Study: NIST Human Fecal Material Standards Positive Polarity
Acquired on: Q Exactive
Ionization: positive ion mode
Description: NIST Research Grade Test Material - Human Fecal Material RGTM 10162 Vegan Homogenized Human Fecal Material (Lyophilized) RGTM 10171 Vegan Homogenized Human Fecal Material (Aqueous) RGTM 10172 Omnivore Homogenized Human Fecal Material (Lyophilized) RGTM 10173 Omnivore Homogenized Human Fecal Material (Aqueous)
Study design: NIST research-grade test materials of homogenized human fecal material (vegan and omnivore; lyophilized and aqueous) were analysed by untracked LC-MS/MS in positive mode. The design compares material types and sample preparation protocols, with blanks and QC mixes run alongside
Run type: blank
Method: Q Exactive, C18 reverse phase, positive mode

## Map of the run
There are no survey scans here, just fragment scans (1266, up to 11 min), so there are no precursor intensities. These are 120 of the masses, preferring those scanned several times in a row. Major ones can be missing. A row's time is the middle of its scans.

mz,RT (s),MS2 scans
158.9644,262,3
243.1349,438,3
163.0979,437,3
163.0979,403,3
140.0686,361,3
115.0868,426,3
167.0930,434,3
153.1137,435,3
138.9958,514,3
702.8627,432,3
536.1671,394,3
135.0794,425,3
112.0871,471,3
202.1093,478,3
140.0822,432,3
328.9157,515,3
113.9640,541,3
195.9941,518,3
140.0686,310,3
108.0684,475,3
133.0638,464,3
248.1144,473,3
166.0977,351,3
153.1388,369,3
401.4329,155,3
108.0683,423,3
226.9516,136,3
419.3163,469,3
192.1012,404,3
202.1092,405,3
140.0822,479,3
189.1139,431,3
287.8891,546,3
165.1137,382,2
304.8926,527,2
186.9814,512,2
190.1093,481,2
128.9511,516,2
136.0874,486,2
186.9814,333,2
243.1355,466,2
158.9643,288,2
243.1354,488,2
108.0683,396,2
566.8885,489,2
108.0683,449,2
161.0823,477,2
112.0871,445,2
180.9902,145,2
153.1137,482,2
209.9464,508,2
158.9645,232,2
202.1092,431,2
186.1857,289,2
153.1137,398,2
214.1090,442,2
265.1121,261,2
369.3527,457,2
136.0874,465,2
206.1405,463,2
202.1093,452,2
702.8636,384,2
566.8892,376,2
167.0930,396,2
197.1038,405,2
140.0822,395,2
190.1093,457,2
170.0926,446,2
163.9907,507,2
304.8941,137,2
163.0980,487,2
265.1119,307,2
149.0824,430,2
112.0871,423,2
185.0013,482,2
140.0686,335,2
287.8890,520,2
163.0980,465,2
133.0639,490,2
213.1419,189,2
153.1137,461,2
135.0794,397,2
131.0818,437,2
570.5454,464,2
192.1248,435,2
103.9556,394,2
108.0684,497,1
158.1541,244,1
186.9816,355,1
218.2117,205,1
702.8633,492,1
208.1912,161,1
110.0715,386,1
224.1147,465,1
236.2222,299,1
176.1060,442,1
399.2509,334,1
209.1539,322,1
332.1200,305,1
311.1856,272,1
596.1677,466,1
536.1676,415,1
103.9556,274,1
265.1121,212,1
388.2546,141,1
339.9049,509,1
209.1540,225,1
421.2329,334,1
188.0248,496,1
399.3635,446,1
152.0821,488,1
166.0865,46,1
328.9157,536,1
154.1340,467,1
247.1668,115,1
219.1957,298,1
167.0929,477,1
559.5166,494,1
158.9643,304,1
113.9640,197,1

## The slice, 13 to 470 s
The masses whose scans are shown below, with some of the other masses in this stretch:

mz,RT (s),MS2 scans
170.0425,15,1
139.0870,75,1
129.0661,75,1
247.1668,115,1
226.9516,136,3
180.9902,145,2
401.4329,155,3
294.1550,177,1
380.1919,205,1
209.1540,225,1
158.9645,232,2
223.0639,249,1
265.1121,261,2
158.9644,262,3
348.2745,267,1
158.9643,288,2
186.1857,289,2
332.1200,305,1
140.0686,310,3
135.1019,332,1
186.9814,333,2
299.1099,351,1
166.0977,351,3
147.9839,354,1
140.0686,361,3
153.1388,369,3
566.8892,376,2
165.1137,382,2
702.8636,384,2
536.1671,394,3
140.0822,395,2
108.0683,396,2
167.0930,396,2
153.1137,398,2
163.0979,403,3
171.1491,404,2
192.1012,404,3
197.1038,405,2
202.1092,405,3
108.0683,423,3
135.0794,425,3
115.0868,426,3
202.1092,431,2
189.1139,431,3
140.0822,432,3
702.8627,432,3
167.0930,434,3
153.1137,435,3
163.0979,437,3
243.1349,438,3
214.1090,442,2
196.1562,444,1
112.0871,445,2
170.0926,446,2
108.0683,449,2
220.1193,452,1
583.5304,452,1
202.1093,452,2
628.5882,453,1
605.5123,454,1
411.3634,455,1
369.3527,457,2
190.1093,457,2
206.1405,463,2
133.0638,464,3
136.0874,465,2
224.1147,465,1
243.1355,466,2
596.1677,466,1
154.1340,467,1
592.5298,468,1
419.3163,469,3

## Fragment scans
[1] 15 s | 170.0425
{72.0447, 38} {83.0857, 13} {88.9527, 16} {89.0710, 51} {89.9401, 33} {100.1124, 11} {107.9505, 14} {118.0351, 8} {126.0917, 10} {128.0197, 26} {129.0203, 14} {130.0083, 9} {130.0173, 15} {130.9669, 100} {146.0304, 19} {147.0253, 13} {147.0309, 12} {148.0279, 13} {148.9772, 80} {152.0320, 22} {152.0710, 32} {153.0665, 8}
Ion formula probably C5H9NNaO4+. This ion alone may not settle the call. Some main peaks are unassigned, so the spectrum may be mixed.

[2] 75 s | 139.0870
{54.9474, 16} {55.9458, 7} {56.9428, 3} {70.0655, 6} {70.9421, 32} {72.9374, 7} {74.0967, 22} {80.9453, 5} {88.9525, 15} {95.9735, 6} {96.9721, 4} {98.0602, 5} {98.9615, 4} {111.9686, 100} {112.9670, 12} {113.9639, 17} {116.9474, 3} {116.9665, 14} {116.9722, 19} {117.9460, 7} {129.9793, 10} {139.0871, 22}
Fragments with one fitting formula: 74.0967 C4H12N+, 70.0655 C4H8N+.

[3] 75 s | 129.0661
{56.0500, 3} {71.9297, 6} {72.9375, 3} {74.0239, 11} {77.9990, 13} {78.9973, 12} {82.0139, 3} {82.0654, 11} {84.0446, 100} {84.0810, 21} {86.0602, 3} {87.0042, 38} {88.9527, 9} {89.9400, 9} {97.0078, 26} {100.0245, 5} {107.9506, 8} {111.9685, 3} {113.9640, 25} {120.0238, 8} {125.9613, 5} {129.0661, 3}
The ion is C5H9N2O2+. Some main peaks are unassigned, so the spectrum may be mixed.

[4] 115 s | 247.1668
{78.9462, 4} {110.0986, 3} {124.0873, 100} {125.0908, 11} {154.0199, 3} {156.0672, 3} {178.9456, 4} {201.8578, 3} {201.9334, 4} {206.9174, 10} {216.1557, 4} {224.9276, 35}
Ion formula probably C12H19N6+. This ion alone may not settle the call. Estimated probability 0.60.
Peak formulas, by exact mass: 124.0873: C6H10N3+

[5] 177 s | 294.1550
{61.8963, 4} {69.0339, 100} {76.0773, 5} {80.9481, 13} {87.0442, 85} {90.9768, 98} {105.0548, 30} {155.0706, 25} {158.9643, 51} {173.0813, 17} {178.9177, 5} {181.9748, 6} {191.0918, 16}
Tentatively 3R-[3R-(3R-Hydroxybutyryloxy)-butyryloxy)buteric acid, CC(O)CC(=O)OC(C)CC(=O)OC(C)CC(=O)O or a related isomer (C12H20O7, [M+NH4]+). Estimated probability 0.51.
Ranked candidates for C12H20O7 [M+NH4]+: 3R-[3R-(3R-Hydroxybutyryloxy)-butyryloxy)buteric acid, CC(O)CC(=O)OC(C)CC(=O)OC(C)CC(=O)O (0.29) | not listed (0.71)
Peak formulas, by exact mass: 69.0339: C4H5O+ | 87.0442: C4H7O2+ | 105.0548: C4H9O3+ | 155.0706: C8H11O3+ | 173.0813: C8H13O4+ | 191.0918: C8H15O5+

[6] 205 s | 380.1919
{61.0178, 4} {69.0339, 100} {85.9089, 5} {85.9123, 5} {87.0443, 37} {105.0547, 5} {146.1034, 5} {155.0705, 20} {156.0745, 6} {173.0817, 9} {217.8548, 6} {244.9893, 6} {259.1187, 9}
Likely CC(O)CC(=O)OC(C)CC(=O)OC(C)CC(=O)OC(C)CC(=O)O (C16H26O9, [M+NH4]+). Estimated probability 0.76. Class: Carboxylic acids and derivatives.
Ranked candidates for C16H26O9 [M+NH4]+: CC(O)CC(=O)OC(C)CC(=O)OC(C)CC(=O)OC(C)CC(=O)O (0.76) | not listed (0.24)
Peak formulas, by exact mass: 69.0339: C4H5O+ | 87.0443: C4H7O2+ | 105.0547: C4H9O3+ | 155.0705: C8H11O3+ | 173.0817: C8H13O4+ | 259.1187: C12H19O6+

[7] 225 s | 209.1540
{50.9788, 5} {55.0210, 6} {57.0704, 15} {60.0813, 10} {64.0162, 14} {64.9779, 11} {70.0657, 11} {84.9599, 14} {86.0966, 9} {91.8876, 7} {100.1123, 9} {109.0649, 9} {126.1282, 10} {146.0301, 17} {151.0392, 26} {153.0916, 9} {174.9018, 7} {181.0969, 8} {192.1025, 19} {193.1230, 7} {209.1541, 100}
Neutral losses: C4H8 to 153.0916. Fragments with one fitting formula: 100.1123 C6H14N+, 86.0966 C5H12N+, 60.0813 C3H10N+, 57.0704 C4H9+. Possible markers: 86.0966 (leucine or isoleucine immonium).

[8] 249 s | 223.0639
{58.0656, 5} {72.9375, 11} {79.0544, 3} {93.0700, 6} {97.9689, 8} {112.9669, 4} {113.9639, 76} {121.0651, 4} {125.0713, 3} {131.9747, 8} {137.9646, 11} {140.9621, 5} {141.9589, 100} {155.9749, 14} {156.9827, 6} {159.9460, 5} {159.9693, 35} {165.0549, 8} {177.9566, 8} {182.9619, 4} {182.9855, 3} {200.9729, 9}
Likely inorganic or metal-containing ion. Estimated probability 0.80.

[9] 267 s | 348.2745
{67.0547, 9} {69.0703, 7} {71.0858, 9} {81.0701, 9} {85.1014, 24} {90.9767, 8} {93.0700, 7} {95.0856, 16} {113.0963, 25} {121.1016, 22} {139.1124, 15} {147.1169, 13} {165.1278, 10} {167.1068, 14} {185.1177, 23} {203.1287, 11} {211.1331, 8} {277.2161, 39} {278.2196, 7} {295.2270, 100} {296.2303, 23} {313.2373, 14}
A weak lead: FA 18:1;O3, C18H34O5, [M+NH4]+. Estimated probability 0.55.
Peak formulas, by exact mass: 67.0547: C5H7+ | 69.0703: C5H9+ | 71.0858: C5H11+ | 81.0701: C6H9+ | 85.1014: C6H13+ | 93.0700: C7H9+ | 95.0856: C7H11+ | 113.0963: C7H13O+ | 121.1016: C9H13+ | 139.1124: C9H15O+ | 147.1169: C11H15+ | 165.1278: C11H17O+ | 167.1068: C10H15O2+ | 185.1177: C10H17O3+ | 203.1287: C10H19O4+ | 277.2161: C18H29O2+ | 295.2270: C18H31O3+ loss of 2 H2O + NH3 | 313.2373: C18H33O4+ loss of H2O + NH3

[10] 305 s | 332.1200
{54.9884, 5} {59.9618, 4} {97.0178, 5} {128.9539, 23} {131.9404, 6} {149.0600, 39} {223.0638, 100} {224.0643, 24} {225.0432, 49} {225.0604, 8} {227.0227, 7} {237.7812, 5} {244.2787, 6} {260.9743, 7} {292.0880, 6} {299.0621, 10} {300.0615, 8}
Likely siloxane background ion. Estimated probability 0.95.

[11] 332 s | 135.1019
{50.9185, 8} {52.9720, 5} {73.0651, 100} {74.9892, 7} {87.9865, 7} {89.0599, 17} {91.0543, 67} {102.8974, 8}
Likely 2-(2-Ethoxyethoxy)ethanol, CCOCCOCCO (C6H14O3, [M+H]+). Estimated probability 0.81. Class: Organooxygen compounds.
Ranked candidates for C6H14O3 [M+H]+: 2-(2-Ethoxyethoxy)ethanol, CCOCCOCCO (0.81) | not listed (0.19)
Peak formulas, by exact mass: 73.0651: C4H9O+ loss of C2H6O2 | 89.0599: C4H9O2+ loss of C2H6O

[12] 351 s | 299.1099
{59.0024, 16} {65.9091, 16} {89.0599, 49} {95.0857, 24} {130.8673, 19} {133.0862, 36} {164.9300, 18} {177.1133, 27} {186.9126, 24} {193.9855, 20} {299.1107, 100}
Ion formula probably C12H20NaO7+. This spectrum alone may not be enough to confirm it. Estimated probability 0.65.
Ranked candidates for C12H20O7 [M+Na]+: Triethyl citrate, CCOC(=O)CC(O)(CC(=O)OCC)C(=O)OCC (0.44) | not listed (0.56)
Peak formulas, by exact mass: 89.0599: C4H9O2+ | 95.0857: C7H11+ | 133.0862: C6H13O3+ | 177.1133: C8H17O4+ | 299.1107: C12H20NaO7+ precursor

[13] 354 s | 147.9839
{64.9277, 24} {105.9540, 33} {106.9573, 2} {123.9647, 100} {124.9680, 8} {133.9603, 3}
Likely inorganic or metal-containing ion. Estimated probability 0.80.

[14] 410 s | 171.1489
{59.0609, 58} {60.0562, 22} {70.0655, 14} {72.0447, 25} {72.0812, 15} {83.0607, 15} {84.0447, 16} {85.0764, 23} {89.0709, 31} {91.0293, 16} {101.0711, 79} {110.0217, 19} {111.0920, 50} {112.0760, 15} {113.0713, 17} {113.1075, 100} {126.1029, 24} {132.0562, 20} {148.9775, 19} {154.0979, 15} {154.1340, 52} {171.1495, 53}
Ion C9H19N2O+, likely [M+H]+ of C9H18N2O; structure open. Estimated probability 0.88.
Peak formulas, by exact mass: 59.0609: C2H7N2+ | 70.0655: C4H8N+ | 72.0447: C3H6NO+ loss of C6H13N | 72.0812: C4H10N+ loss of C5H9NO | 83.0607: C4H7N2+ loss of C5H12O | 84.0447: C4H6NO+ loss of C5H13N | 85.0764: C4H9N2+ loss of C5H10O | 89.0709: C3H9N2O+ loss of C6H10 | 101.0711: C4H9N2O+ loss of C5H10 | 111.0920: C6H11N2+ loss of C3H8O | 112.0760: C6H10NO+ loss of C3H9N | 113.0713: C5H9N2O+ loss of C4H10 | 113.1075: C6H13N2+ loss of C3H6O | 171.1495: C9H19N2O+ precursor

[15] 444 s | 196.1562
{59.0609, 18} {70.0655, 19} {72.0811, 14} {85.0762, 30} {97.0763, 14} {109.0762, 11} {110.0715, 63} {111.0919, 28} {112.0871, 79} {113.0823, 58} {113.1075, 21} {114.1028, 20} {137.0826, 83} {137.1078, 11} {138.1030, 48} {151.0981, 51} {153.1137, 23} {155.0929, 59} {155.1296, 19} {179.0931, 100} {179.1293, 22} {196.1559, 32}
Ion formula probably C9H18N5+. Estimated probability 0.88.
Peak formulas, by exact mass: 59.0609: C2H7N2+ | 70.0655: C4H8N+ | 72.0811: C4H10N+ | 85.0762: C4H9N2+ | 97.0763: C5H9N2+ loss of C4H9N3 | 109.0762: C6H9N2+ loss of C3H9N3 | 110.0715: C5H8N3+ loss of C4H10N2 | 111.0919: C6H11N2+ loss of C3H7N3 | 112.0871: C5H10N3+ loss of C4H8N2 | 113.0823: C4H9N4+ loss of C5H9N | 113.1075: C6H13N2+ loss of C3H5N3 | 114.1028: C5H12N3+ loss of C4H6N2 | 137.0826: C6H9N4+ loss of C3H9N | 137.1078: C8H13N2+ loss of CH5N3 | 138.1030: C7H12N3+ loss of C2H6N2 | 151.0981: C7H11N4+ loss of C2H7N | 153.1137: C7H13N4+ loss of C2H5N | 155.1296: C7H15N4+ loss of C2H3N | 179.1293: C9H15N4+ loss of NH3 | 196.1559: C9H18N5+ precursor

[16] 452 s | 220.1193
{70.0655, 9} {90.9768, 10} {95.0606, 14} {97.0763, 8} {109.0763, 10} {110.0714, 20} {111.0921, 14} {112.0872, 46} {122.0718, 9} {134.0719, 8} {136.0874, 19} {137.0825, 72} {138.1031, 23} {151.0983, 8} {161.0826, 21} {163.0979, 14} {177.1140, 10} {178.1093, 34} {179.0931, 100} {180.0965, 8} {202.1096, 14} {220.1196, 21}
Ion formula probably C10H14N5O+. Estimated probability 0.69.
Peak formulas, by exact mass: 70.0655: C4H8N+ | 95.0606: C5H7N2+ | 97.0763: C5H9N2+ | 109.0763: C6H9N2+ | 110.0714: C5H8N3+ | 111.0921: C6H11N2+ | 112.0872: C5H10N3+ | 122.0718: C6H8N3+ loss of C4H6N2O | 134.0719: C7H8N3+ loss of C3H6N2O | 136.0874: C7H10N3+ loss of C3H4N2O | 137.0825: C6H9N4+ loss of C4H5NO | 138.1031: C7H12N3+ loss of C3H2N2O | 151.0983: C7H11N4+ loss of C3H3NO | 161.0826: C8H9N4+ loss of C2H5NO | 163.0979: C8H11N4+ loss of C2H3NO | 178.1093: C8H12N5+ loss of C2H2O | 179.0931: C8H11N4O+ loss of C2H3N | 202.1096: C10H12N5+ loss of H2O | 220.1196: C10H14N5O+ precursor

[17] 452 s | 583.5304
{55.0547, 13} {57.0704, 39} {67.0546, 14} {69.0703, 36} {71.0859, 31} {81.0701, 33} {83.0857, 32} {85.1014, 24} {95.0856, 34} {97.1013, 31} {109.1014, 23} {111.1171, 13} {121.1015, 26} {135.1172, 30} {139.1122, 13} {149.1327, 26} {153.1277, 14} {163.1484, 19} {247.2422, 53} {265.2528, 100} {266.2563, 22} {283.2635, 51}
Ion formula probably C36H71O5+. Estimated probability 0.82.
Peak formulas, by exact mass: 55.0547: C4H7+ | 57.0704: C4H9+ | 67.0546: C5H7+ | 69.0703: C5H9+ | 71.0859: C5H11+ | 81.0701: C6H9+ | 83.0857: C6H11+ | 85.1014: C6H13+ | 95.0856: C7H11+ | 97.1013: C7H13+ | 109.1014: C8H13+ | 111.1171: C8H15+ | 121.1015: C9H13+ | 135.1172: C10H15+ | 139.1122: C9H15O+ | 149.1327: C11H17+ | 153.1277: C10H17O+ | 163.1484: C12H19+ | 247.2422: C18H31+ | 265.2528: C18H33O+ | 283.2635: C18H35O2+

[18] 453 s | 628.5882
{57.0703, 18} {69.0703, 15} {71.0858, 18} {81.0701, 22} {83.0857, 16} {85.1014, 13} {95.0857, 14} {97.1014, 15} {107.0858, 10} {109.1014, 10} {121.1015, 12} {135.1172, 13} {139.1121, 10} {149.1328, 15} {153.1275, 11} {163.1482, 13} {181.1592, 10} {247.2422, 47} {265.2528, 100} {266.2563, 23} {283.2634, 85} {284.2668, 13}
Tentatively (18-ethoxy-18-oxooctadecan-7-yl) 12-hydroxyoctadecanoate, CCCCCCC(O)CCCCCCCCCCC(=O)OC(CCCCCC)CCCCCCCCCCC(=O)OCC or a related isomer (C38H74O5, [M+NH4]+). Estimated probability 0.50.
Ranked candidates for C38H74O5 [M+NH4]+: (18-ethoxy-18-oxooctadecan-7-yl) 12-hydroxyoctadecanoate, CCCCCCC(O)CCCCCCCCCCC(=O)OC(CCCCCC)CCCCCCCCCCC(=O)OCC (0.22) | not listed (0.78)
Peak formulas, by exact mass: 57.0703: C4H9+ | 69.0703: C5H9+ | 71.0858: C5H11+ | 81.0701: C6H9+ | 83.0857: C6H11+ | 85.1014: C6H13+ | 95.0857: C7H11+ | 97.1014: C7H13+ | 107.0858: C8H11+ | 109.1014: C8H13+ | 121.1015: C9H13+ | 135.1172: C10H15+ | 139.1121: C9H15O+ | 149.1328: C11H17+ | 153.1275: C10H17O+ | 163.1482: C12H19+ | 181.1592: C12H21O+ | 247.2422: C18H31+ | 265.2528: C18H33O+ | 283.2634: C18H35O2+

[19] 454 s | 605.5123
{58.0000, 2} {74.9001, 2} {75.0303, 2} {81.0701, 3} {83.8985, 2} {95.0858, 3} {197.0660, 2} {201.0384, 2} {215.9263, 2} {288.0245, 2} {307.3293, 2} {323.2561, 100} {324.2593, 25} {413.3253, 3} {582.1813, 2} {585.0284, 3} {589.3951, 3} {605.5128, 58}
Ion formula probably C36H70NaO5+. This ion alone may not settle the call. Estimated probability 0.81.
Peak formulas, by exact mass: 323.2561: C18H36NaO3+ | 605.5128: C36H70NaO5+ precursor

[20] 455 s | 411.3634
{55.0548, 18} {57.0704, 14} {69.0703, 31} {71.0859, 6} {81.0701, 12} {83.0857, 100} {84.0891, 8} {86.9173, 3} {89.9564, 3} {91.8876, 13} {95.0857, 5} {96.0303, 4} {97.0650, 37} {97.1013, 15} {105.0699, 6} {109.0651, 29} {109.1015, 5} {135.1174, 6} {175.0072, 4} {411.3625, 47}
Tentatively Stigmasta-4,22-dien-3-one, CCC(C=CC(C)C1CCC2C3CCC4=CC(=O)CCC4(C)C3CCC12C)C(C)C (C29H46O, [M+H]+). Estimated probability 0.58. Class: Steroids and steroid derivatives.
Ranked candidates for C29H46O [M+H]+: Stigmasta-4,22-dien-3-one, CCC(C=CC(C)C1CCC2C3CCC4=CC(=O)CCC4(C)C3CCC12C)C(C)C (0.58) | not listed (0.42)
Peak formulas, by exact mass: 55.0548: C4H7+ | 57.0704: C4H9+ | 69.0703: C5H9+ | 71.0859: C5H11+ | 81.0701: C6H9+ | 83.0857: C6H11+ | 95.0857: C7H11+ | 97.0650: C6H9O+ | 97.1013: C7H13+ | 105.0699: C8H9+ | 109.0651: C7H9O+ | 109.1015: C8H13+ | 135.1174: C10H15+ | 411.3625: C29H47O+ precursor

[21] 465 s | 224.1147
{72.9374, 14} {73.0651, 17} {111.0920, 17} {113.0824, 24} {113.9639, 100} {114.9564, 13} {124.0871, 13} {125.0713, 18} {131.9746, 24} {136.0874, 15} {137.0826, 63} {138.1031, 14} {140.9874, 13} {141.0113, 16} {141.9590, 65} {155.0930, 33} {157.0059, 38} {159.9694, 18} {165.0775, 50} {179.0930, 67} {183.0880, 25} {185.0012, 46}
Ion formula probably C9H14N5O2+. This ion alone may not settle the call. Estimated probability 0.56.
Peak formulas, by exact mass: 73.0651: C4H9O+ | 111.0920: C6H11N2+ | 113.0824: C4H9N4+ | 124.0871: C6H10N3+ | 125.0713: C6H9N2O+ loss of C3H5N3O | 136.0874: C7H10N3+ loss of C2H4N2O2 | 137.0826: C6H9N4+ loss of C3H5NO2 | 138.1031: C7H12N3+ loss of C2H2N2O2 | 155.0930: C6H11N4O+ loss of C3H3NO | 165.0775: C7H9N4O+ loss of C2H5NO | 179.0930: C8H11N4O+ loss of CH3NO | 183.0880: C7H11N4O2+ loss of C2H3N

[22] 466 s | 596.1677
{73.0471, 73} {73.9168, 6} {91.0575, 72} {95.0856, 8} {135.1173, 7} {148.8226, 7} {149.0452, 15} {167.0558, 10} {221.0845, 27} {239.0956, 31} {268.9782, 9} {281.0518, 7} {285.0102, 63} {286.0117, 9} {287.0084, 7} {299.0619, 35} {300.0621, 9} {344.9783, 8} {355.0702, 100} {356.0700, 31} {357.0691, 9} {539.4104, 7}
Likely siloxane background ion. Estimated probability 0.95.

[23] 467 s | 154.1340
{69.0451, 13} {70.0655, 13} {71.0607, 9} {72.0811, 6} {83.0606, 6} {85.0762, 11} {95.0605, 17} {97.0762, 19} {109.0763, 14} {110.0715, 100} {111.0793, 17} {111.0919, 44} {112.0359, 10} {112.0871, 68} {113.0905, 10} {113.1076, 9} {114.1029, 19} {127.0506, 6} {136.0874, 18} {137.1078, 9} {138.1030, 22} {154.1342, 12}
Ion C8H16N3+, likely [M+H]+ of C8H15N3; structure open. Estimated probability 0.84.
Peak formulas, by exact mass: 69.0451: C3H5N2+ loss of C5H11N | 70.0655: C4H8N+ loss of C4H8N2 | 71.0607: C3H7N2+ loss of C5H9N | 72.0811: C4H10N+ loss of C4H6N2 | 83.0606: C4H7N2+ loss of C4H9N | 85.0762: C4H9N2+ loss of C4H7N | 95.0605: C5H7N2+ loss of C3H9N | 97.0762: C5H9N2+ loss of C3H7N | 109.0763: C6H9N2+ loss of C2H7N | 110.0715: C5H8N3+ loss of C3H8 | 111.0919: C6H11N2+ loss of C2H5N | 112.0871: C5H10N3+ loss of C3H6 | 113.1076: C6H13N2+ loss of C2H3N | 114.1029: C5H12N3+ loss of C3H4 | 137.1078: C8H13N2+ loss of NH3 | 138.1030: C7H12N3+ loss of CH4 | 154.1342: C8H16N3+ precursor

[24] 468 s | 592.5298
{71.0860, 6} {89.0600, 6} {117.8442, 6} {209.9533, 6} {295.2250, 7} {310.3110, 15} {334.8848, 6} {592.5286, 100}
Ion formula probably C37H70NO4+. This scan alone may not settle the call. Estimated probability 0.77.
Peak formulas, by exact mass: 71.0860: C5H11+ | 310.3110: C20H40NO+ | 592.5286: C37H70NO4+ precursor

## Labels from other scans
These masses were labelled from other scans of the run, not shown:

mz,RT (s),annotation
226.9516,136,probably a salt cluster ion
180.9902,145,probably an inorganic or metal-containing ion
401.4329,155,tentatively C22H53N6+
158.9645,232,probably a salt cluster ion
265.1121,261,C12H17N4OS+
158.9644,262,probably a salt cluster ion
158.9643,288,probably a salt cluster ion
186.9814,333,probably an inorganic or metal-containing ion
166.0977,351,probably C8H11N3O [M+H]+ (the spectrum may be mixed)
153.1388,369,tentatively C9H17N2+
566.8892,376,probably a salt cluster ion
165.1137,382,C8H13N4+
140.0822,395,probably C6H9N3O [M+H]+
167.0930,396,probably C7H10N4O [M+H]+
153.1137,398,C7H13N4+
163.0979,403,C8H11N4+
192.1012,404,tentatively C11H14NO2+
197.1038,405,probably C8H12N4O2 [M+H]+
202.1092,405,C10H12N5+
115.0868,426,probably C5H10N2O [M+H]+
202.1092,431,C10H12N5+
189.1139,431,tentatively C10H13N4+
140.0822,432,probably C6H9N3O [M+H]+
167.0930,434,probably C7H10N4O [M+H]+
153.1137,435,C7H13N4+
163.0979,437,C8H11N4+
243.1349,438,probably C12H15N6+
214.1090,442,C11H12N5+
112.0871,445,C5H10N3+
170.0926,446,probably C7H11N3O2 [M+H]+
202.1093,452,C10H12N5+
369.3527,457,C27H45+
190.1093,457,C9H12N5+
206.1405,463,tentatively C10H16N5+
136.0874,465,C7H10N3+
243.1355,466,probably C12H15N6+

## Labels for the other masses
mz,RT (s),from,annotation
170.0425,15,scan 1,tentatively C5H9NNaO4+ (the spectrum may be mixed)
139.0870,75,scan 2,unassigned
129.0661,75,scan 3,probably C5H9N2O2+ (the spectrum may be mixed)
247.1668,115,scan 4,tentatively C12H19N6+
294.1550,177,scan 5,"tentatively 3R-[3R-(3R-Hydroxybutyryloxy)-butyryloxy)buteric acid or an isomer, C12H20O7 [M+NH4]+"
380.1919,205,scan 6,"likely CC(O)CC(=O)OC(C)CC(=O)OC(C)CC(=O)OC(C)CC(=O)O, C16H26O9 [M+NH4]+"
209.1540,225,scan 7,unassigned
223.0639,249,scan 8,probably an inorganic or metal-containing ion
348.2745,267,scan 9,"tentatively FA 18:1;O3, C18H34O5 [M+NH4]+"
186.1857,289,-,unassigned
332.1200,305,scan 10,probably a siloxane background ion
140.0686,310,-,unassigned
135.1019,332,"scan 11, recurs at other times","likely 2-(2-Ethoxyethoxy)ethanol, C6H14O3 [M+H]+, usually a lab contaminant (perhaps background, or a peak's tail)"
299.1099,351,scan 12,tentatively C12H20NaO7+
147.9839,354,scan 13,probably an inorganic or metal-containing ion
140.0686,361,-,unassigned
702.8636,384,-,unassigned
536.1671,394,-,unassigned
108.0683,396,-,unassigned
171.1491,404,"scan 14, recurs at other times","probably C9H18N2O [M+H]+ (perhaps background, or a peak's tail)"
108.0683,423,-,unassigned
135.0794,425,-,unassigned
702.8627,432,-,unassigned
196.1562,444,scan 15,tentatively C9H18N5+
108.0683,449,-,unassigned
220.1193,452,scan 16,tentatively C10H14N5O+
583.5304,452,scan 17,tentatively C36H71O5+
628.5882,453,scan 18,"tentatively (18-ethoxy-18-oxooctadecan-7-yl) 12-hydroxyoctadecanoate or an isomer, C38H74O5 [M+NH4]+"
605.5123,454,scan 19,tentatively C36H70NaO5+
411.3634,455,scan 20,"tentatively Stigmasta-4,22-dien-3-one, C29H46O [M+H]+"
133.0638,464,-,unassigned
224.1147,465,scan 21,tentatively C9H14N5O2+
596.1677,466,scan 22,probably a siloxane background ion
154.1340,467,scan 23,probably C8H15N3 [M+H]+
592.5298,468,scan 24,tentatively C37H70NO4+
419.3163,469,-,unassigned